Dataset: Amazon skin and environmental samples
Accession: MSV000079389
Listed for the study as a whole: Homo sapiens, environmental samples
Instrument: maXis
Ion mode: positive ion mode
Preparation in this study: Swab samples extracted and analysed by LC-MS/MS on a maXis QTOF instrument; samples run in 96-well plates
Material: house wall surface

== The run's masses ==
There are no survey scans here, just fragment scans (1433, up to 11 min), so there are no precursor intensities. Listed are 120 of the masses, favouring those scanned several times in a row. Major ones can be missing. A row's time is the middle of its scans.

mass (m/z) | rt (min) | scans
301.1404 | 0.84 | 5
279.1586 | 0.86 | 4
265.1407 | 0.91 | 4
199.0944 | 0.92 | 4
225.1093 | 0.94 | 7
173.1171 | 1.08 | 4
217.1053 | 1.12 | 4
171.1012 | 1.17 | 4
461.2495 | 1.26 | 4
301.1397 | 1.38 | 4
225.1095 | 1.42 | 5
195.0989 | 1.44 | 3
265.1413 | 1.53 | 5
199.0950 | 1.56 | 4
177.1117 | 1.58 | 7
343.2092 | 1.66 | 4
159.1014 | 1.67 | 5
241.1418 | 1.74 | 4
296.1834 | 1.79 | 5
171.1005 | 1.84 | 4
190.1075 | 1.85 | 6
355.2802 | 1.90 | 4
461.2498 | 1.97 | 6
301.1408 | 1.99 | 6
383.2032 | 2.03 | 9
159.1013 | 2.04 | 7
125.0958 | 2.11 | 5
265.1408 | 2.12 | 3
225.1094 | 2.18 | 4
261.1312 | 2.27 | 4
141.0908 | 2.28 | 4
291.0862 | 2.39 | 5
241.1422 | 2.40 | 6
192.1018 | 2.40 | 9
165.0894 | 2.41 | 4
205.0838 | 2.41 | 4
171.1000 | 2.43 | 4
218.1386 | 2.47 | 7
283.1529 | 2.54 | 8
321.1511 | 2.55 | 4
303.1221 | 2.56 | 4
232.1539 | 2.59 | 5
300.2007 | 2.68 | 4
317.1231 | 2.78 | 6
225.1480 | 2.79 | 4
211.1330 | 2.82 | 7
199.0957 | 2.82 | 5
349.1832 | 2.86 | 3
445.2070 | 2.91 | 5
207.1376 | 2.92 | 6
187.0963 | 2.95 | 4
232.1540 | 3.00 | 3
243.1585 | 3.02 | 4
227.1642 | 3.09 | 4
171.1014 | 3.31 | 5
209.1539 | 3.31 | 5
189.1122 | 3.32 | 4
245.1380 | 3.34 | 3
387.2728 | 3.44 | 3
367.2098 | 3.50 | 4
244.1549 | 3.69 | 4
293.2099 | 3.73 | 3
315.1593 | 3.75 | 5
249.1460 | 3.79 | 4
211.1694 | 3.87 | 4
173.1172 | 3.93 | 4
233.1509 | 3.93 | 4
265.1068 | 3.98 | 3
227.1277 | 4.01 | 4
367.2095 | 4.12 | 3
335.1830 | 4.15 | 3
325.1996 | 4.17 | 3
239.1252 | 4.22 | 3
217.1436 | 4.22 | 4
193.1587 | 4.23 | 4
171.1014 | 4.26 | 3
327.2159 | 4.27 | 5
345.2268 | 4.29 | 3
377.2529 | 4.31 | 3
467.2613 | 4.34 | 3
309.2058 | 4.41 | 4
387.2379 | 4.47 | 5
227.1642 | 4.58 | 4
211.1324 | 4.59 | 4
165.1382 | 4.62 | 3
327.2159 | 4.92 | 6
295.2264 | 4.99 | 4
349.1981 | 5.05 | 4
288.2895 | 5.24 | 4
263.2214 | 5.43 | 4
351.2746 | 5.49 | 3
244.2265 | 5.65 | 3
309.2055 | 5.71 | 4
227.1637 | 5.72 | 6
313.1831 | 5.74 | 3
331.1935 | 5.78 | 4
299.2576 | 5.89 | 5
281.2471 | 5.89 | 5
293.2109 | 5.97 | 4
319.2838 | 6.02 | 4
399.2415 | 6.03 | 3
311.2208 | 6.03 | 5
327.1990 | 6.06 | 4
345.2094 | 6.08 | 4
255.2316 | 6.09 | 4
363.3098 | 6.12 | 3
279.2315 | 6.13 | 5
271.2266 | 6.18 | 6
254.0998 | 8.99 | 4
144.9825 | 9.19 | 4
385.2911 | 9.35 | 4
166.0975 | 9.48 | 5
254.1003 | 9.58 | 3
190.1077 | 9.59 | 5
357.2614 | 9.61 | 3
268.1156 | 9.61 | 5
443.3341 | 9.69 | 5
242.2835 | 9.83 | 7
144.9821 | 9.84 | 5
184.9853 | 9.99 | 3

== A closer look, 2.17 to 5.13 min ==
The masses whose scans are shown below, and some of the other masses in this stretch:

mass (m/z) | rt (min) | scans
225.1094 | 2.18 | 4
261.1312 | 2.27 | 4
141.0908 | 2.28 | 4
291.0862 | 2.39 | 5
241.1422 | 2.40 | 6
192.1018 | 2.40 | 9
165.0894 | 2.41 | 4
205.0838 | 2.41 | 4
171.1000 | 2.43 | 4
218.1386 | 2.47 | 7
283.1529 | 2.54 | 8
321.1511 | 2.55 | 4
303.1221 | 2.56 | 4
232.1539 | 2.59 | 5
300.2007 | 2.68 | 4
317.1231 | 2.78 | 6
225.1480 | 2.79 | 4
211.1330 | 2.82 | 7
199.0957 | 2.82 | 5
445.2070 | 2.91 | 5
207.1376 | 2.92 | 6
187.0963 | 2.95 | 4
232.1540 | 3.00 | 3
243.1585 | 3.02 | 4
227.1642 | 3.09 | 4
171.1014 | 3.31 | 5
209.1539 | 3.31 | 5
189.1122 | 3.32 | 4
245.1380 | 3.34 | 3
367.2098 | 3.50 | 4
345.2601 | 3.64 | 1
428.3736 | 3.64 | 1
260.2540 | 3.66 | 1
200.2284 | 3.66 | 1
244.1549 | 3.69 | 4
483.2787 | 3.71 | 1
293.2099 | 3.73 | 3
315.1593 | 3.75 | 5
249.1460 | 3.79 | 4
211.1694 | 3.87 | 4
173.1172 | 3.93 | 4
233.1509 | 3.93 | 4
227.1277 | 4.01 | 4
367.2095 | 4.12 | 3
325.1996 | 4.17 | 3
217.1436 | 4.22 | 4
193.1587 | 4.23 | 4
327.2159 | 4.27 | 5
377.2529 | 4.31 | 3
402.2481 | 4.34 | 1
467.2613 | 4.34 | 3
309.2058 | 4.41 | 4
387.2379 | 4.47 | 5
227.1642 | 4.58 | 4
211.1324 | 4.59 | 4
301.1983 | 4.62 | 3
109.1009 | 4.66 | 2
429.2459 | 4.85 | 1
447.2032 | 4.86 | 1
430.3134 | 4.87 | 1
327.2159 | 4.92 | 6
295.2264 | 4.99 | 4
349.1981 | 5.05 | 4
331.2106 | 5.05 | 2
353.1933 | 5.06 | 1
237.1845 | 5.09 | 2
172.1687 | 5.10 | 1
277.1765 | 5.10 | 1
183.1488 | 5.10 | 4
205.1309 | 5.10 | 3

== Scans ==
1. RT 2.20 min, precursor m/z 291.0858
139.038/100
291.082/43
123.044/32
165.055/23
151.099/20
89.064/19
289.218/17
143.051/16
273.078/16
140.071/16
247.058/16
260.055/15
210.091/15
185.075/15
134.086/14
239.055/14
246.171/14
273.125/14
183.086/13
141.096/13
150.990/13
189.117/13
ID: The ion is C15H15O6+. Some main peaks are unassigned, so the spectrum may be mixed.

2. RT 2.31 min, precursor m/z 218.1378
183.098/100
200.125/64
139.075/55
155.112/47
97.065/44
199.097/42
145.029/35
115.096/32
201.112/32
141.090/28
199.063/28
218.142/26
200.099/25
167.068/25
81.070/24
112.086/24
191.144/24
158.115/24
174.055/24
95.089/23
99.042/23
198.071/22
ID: Ion formula probably C10H20NO4+. A better scan would help confirm this. Some main peaks are unassigned, so the spectrum may be mixed.

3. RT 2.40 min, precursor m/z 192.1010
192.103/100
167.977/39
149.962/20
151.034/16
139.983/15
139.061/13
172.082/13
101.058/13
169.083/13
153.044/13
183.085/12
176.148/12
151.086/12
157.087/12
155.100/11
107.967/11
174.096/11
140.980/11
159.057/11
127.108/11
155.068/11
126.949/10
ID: Ion formula probably C11H14NO2+. A better scan would help confirm this. Some main peaks are unassigned, so the spectrum may be mixed.

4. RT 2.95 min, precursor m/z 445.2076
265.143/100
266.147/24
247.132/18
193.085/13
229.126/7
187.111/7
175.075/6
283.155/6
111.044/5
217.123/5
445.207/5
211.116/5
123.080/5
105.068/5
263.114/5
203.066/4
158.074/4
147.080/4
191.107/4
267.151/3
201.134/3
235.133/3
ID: [M+H]+ of C21H32O10; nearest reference CC(C=CC1(O)C2(C)COC1(C)CC(OC1OC(CO)C(O)C(O)C1O)C2)=CC(=O)O, or a close isomer.
Peak formulas, by exact mass:
445.207 = precursor
265.143 = C15H21O4+
247.132 = C15H19O3+
217.123 = C14H17O2+
187.111 = C13H15O+
175.075 = C11H11O2+
147.080 = C10H11O+
123.080 = C8H11O+
111.044 = C6H7O2+

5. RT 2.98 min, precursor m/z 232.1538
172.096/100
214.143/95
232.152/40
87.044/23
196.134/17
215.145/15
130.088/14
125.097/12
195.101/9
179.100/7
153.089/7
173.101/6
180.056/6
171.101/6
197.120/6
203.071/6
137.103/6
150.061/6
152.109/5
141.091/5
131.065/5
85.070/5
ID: The ion is C11H22NO4+.
Peak formulas, by exact mass:
232.152 = precursor
214.143 = C11H20NO3+ (loss of H2O)
196.134 = C11H18NO2+ (loss of 2 H2O)
172.096 = C8H14NO3+ (loss of C3H8O)
171.101 = C9H15O3+ (loss of C2H7NO)
141.091 = C8H13O2+ (loss of C3H9NO2)
125.097 = C8H13O+
87.044 = C4H7O2+

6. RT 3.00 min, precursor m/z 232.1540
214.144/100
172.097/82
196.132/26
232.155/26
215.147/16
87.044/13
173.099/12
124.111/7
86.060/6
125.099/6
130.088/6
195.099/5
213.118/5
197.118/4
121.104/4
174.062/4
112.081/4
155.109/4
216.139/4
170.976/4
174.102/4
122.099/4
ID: The ion is C11H22NO4+.
Peak formulas, by exact mass:
232.155 = precursor
214.144 = C11H20NO3+ (loss of H2O)
197.118 = C11H17O3+ (loss of H2O + NH3)
172.097 = C8H14NO3+ (loss of C3H8O)
87.044 = C4H7O2+
86.060 = C4H8NO+

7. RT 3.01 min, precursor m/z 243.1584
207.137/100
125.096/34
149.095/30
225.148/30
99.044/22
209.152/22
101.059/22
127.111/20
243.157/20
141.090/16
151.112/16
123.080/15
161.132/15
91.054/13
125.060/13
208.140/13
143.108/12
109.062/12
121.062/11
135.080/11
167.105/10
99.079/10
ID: Ion C13H23O4+, likely [M+H]+ of C13H22O4; structure open.
Peak formulas, by exact mass:
243.157 = precursor
225.148 = C13H21O3+ (loss of H2O)
207.137 = C13H19O2+ (loss of 2 H2O)
161.132 = C12H17+
151.112 = C10H15O+ (loss of C3H8O3)
149.095 = C10H13O+
141.090 = C8H13O2+
125.096 = C8H13O+
125.060 = C7H9O2+
123.080 = C8H11O+
101.059 = C5H9O2+
99.044 = C5H7O2+
91.054 = C7H7+

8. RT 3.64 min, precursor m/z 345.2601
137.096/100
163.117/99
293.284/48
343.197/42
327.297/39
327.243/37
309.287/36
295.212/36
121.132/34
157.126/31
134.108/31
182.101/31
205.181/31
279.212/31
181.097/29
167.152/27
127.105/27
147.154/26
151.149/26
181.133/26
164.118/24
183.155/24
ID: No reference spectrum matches. No confident formula. By mass alone: 151.149 C11H19+, 137.096 C9H13O+.

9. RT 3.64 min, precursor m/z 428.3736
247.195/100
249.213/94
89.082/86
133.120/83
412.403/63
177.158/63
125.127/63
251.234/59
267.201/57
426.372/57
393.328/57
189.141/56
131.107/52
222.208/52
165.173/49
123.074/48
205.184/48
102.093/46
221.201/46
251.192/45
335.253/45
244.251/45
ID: Ion formula probably C25H50NO4+. Some main peaks are unassigned, so the spectrum may be mixed.

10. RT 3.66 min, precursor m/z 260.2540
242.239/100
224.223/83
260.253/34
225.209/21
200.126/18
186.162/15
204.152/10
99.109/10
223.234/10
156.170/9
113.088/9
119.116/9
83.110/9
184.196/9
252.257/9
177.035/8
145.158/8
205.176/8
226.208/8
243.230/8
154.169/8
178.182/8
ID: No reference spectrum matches. No confident formula.

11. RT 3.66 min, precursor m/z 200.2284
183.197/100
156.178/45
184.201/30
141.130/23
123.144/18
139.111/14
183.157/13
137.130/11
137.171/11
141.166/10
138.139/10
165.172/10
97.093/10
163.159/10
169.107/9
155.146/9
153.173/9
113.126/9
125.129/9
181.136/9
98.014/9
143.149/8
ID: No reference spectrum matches. No confident formula.

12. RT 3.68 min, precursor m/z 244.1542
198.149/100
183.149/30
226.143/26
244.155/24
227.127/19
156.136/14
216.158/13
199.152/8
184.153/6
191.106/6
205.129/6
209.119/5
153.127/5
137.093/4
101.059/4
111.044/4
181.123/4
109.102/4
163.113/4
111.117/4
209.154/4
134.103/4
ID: The ion is C12H22NO4+.
Peak formulas, by exact mass:
244.155 = precursor
227.127 = C12H19O4+ (loss of NH3)
226.143 = C12H20NO3+ (loss of H2O)
198.149 = C11H20NO2+ (loss of CH2O2)
191.106 = C12H15O2+ (loss of 2 H2O + NH3)
181.123 = C11H17O2+ (loss of CH5NO2)
153.127 = C10H17O+ (loss of C2H5NO3)
111.044 = C6H7O2+
109.102 = C8H13+

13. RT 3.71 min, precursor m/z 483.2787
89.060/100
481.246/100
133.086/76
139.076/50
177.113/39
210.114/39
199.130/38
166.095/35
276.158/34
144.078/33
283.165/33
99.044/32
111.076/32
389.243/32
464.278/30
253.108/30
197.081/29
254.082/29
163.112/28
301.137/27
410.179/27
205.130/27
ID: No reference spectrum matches. No confident formula. By mass alone: 139.076 C8H11O2+, 133.086 C6H13O3+, 89.060 C4H9O2+.

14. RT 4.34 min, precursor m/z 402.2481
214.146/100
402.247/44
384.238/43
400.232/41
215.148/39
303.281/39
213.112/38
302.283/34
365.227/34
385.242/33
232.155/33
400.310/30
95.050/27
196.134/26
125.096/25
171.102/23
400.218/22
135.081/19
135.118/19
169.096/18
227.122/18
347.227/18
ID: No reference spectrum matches. No confident formula. Mass differences fit H2O to 384.238. By mass alone: 171.102 C9H15O3+, 135.118 C10H15+.

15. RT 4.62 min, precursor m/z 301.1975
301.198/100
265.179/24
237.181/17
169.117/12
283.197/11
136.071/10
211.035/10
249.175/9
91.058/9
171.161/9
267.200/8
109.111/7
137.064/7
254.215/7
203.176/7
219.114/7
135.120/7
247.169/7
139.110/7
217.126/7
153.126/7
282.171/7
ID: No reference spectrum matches. No confident formula. Mass differences fit CH2O2 + H2O to 237.181.

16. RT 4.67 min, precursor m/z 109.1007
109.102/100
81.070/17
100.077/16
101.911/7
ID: Ion formula probably C8H13+. May be an in-source fragment.

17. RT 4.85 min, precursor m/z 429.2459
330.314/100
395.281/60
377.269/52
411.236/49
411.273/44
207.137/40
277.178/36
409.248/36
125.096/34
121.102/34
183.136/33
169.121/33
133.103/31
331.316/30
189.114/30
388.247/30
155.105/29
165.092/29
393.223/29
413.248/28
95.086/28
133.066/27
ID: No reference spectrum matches. No confident formula. Mass differences fit H2O to 411.236, 2 H2O to 393.223. By mass alone: 165.092 C10H13O2+, 121.102 C9H13+, 95.086 C7H11+.

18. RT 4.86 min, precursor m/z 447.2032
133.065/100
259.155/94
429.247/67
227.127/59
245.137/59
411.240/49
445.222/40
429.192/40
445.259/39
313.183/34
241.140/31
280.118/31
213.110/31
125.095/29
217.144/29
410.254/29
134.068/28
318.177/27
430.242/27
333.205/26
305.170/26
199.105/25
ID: Ion formula probably C24H31O8+. A better scan would help confirm this.

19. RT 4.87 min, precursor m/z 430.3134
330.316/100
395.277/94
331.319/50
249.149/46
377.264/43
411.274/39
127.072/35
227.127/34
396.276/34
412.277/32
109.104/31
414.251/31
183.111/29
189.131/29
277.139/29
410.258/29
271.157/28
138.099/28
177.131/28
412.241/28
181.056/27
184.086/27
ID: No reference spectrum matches. No confident formula. Mass differences fit H2O + NH3 to 395.277.

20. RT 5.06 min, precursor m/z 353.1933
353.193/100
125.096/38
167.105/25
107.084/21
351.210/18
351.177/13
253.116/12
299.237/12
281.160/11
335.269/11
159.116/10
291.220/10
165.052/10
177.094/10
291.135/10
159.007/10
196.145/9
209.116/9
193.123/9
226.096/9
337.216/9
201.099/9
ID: Ion formula probably C17H30NaO6+. Another ion of the same compound would help confirm this.

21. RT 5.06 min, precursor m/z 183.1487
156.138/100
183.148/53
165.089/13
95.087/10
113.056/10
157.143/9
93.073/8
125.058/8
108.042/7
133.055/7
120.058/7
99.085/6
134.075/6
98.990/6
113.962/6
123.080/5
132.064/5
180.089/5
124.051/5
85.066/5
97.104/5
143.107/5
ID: Ion C10H19N2O+, likely [M+H]+ of C10H18N2O; structure open. A better scan would help confirm this.
Peak formulas, by exact mass:
183.148 = precursor
156.138 = C9H18NO+ (loss of HCN)
123.080 = C8H11O+ (loss of C2H8N2)

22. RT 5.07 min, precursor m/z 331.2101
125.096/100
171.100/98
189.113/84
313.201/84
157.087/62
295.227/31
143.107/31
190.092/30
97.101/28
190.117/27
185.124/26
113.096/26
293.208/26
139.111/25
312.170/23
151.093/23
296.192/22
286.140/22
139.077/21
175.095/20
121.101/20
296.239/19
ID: Ion formula probably C17H31O6+. A better scan would help confirm this.

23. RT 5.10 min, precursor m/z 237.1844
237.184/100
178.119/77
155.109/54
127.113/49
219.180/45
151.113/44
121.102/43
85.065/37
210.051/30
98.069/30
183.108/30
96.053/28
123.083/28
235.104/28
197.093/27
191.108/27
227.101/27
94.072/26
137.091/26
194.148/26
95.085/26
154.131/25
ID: Ion formula probably C15H25O2+. Some main peaks are unassigned, so the spectrum may be mixed.

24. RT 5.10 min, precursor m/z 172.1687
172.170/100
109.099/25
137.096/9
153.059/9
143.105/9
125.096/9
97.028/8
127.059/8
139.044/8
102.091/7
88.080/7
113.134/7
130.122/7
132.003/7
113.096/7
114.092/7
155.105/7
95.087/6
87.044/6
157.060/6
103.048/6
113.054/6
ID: The ion is C10H22NO+. A better scan would help confirm this.

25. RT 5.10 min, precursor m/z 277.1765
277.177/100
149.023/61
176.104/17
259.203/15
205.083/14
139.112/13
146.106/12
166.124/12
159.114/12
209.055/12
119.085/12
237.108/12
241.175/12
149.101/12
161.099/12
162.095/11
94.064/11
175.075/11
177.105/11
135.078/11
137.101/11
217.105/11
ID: Ion formula probably C15H26NaO3+. A better scan would help confirm this.

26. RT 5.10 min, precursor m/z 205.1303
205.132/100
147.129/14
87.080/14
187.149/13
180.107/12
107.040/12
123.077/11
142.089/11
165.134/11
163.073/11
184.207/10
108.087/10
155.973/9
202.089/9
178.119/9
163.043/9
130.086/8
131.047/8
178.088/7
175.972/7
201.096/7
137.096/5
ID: Ion formula probably C10H18N2NaO+. Another ion of the same compound would help confirm this.

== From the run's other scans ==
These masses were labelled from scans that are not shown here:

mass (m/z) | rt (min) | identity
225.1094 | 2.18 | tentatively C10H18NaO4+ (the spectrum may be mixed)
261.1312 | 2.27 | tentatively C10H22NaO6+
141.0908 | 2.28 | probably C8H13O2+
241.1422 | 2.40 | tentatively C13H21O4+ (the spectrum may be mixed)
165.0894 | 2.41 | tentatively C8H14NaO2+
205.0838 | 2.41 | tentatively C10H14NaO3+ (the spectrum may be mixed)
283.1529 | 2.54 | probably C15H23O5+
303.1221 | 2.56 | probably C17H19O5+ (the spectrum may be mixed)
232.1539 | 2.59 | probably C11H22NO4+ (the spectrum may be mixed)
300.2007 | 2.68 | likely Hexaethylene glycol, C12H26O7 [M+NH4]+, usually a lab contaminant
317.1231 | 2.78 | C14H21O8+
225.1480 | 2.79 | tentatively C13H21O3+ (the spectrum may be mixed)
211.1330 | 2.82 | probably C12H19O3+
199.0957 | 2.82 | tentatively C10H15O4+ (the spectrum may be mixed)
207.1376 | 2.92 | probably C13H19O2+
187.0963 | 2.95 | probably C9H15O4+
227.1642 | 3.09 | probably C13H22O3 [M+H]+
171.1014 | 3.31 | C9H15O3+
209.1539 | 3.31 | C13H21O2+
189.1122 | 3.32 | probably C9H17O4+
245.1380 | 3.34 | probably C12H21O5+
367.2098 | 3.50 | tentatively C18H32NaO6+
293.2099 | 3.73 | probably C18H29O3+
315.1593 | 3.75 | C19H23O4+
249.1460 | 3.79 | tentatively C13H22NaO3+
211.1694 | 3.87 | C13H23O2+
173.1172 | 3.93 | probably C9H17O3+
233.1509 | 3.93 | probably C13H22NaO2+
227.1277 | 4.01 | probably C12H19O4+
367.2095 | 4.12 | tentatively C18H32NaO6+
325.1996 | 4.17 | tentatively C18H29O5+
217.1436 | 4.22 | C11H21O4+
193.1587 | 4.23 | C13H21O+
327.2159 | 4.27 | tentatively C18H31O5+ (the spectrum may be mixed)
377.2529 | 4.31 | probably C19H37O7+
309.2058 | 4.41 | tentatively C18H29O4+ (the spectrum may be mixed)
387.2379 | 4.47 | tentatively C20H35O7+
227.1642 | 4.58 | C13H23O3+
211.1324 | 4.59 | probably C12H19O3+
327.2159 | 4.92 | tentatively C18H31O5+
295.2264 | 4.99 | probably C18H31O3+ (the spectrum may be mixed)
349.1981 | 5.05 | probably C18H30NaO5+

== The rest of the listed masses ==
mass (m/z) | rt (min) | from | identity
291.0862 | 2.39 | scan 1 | probably C15H15O6+ (the spectrum may be mixed)
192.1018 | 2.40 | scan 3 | tentatively C11H14NO2+ (the spectrum may be mixed)
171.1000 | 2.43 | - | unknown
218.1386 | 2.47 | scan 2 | tentatively C10H20NO4+ (the spectrum may be mixed)
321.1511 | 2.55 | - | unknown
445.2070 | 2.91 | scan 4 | tentatively CC(C=CC1(O)C2(C)COC1(C)CC(OC1OC(CO)C(O)C(O)C1O)C2)=CC(=O)O or an isomer, C21H32O10 [M+H]+
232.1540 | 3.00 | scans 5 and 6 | C11H22NO4+
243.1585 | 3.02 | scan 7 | probably C13H22O4 [M+H]+
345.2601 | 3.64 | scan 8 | unknown
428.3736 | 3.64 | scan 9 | tentatively C25H50NO4+ (the spectrum may be mixed)
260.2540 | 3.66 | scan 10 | unknown
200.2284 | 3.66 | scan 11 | unknown
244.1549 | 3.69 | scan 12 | C12H22NO4+
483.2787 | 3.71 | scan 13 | unknown
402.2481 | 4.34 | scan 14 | unknown
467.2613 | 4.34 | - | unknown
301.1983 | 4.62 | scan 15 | unknown
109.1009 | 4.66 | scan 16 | tentatively C8H13+
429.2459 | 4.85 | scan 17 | unknown
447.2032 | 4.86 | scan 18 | tentatively C24H31O8+
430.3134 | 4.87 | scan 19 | unknown
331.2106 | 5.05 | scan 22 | tentatively C17H31O6+
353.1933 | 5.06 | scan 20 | tentatively C17H30NaO6+
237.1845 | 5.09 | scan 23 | tentatively C15H25O2+ (the spectrum may be mixed)
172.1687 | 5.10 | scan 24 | probably C10H22NO+
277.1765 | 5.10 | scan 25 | tentatively C15H26NaO3+
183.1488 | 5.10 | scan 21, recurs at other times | probably C10H18N2O [M+H]+ (perhaps background, or a peak's tail)
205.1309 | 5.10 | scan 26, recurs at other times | tentatively C10H18N2NaO+ (perhaps background, or a peak's tail)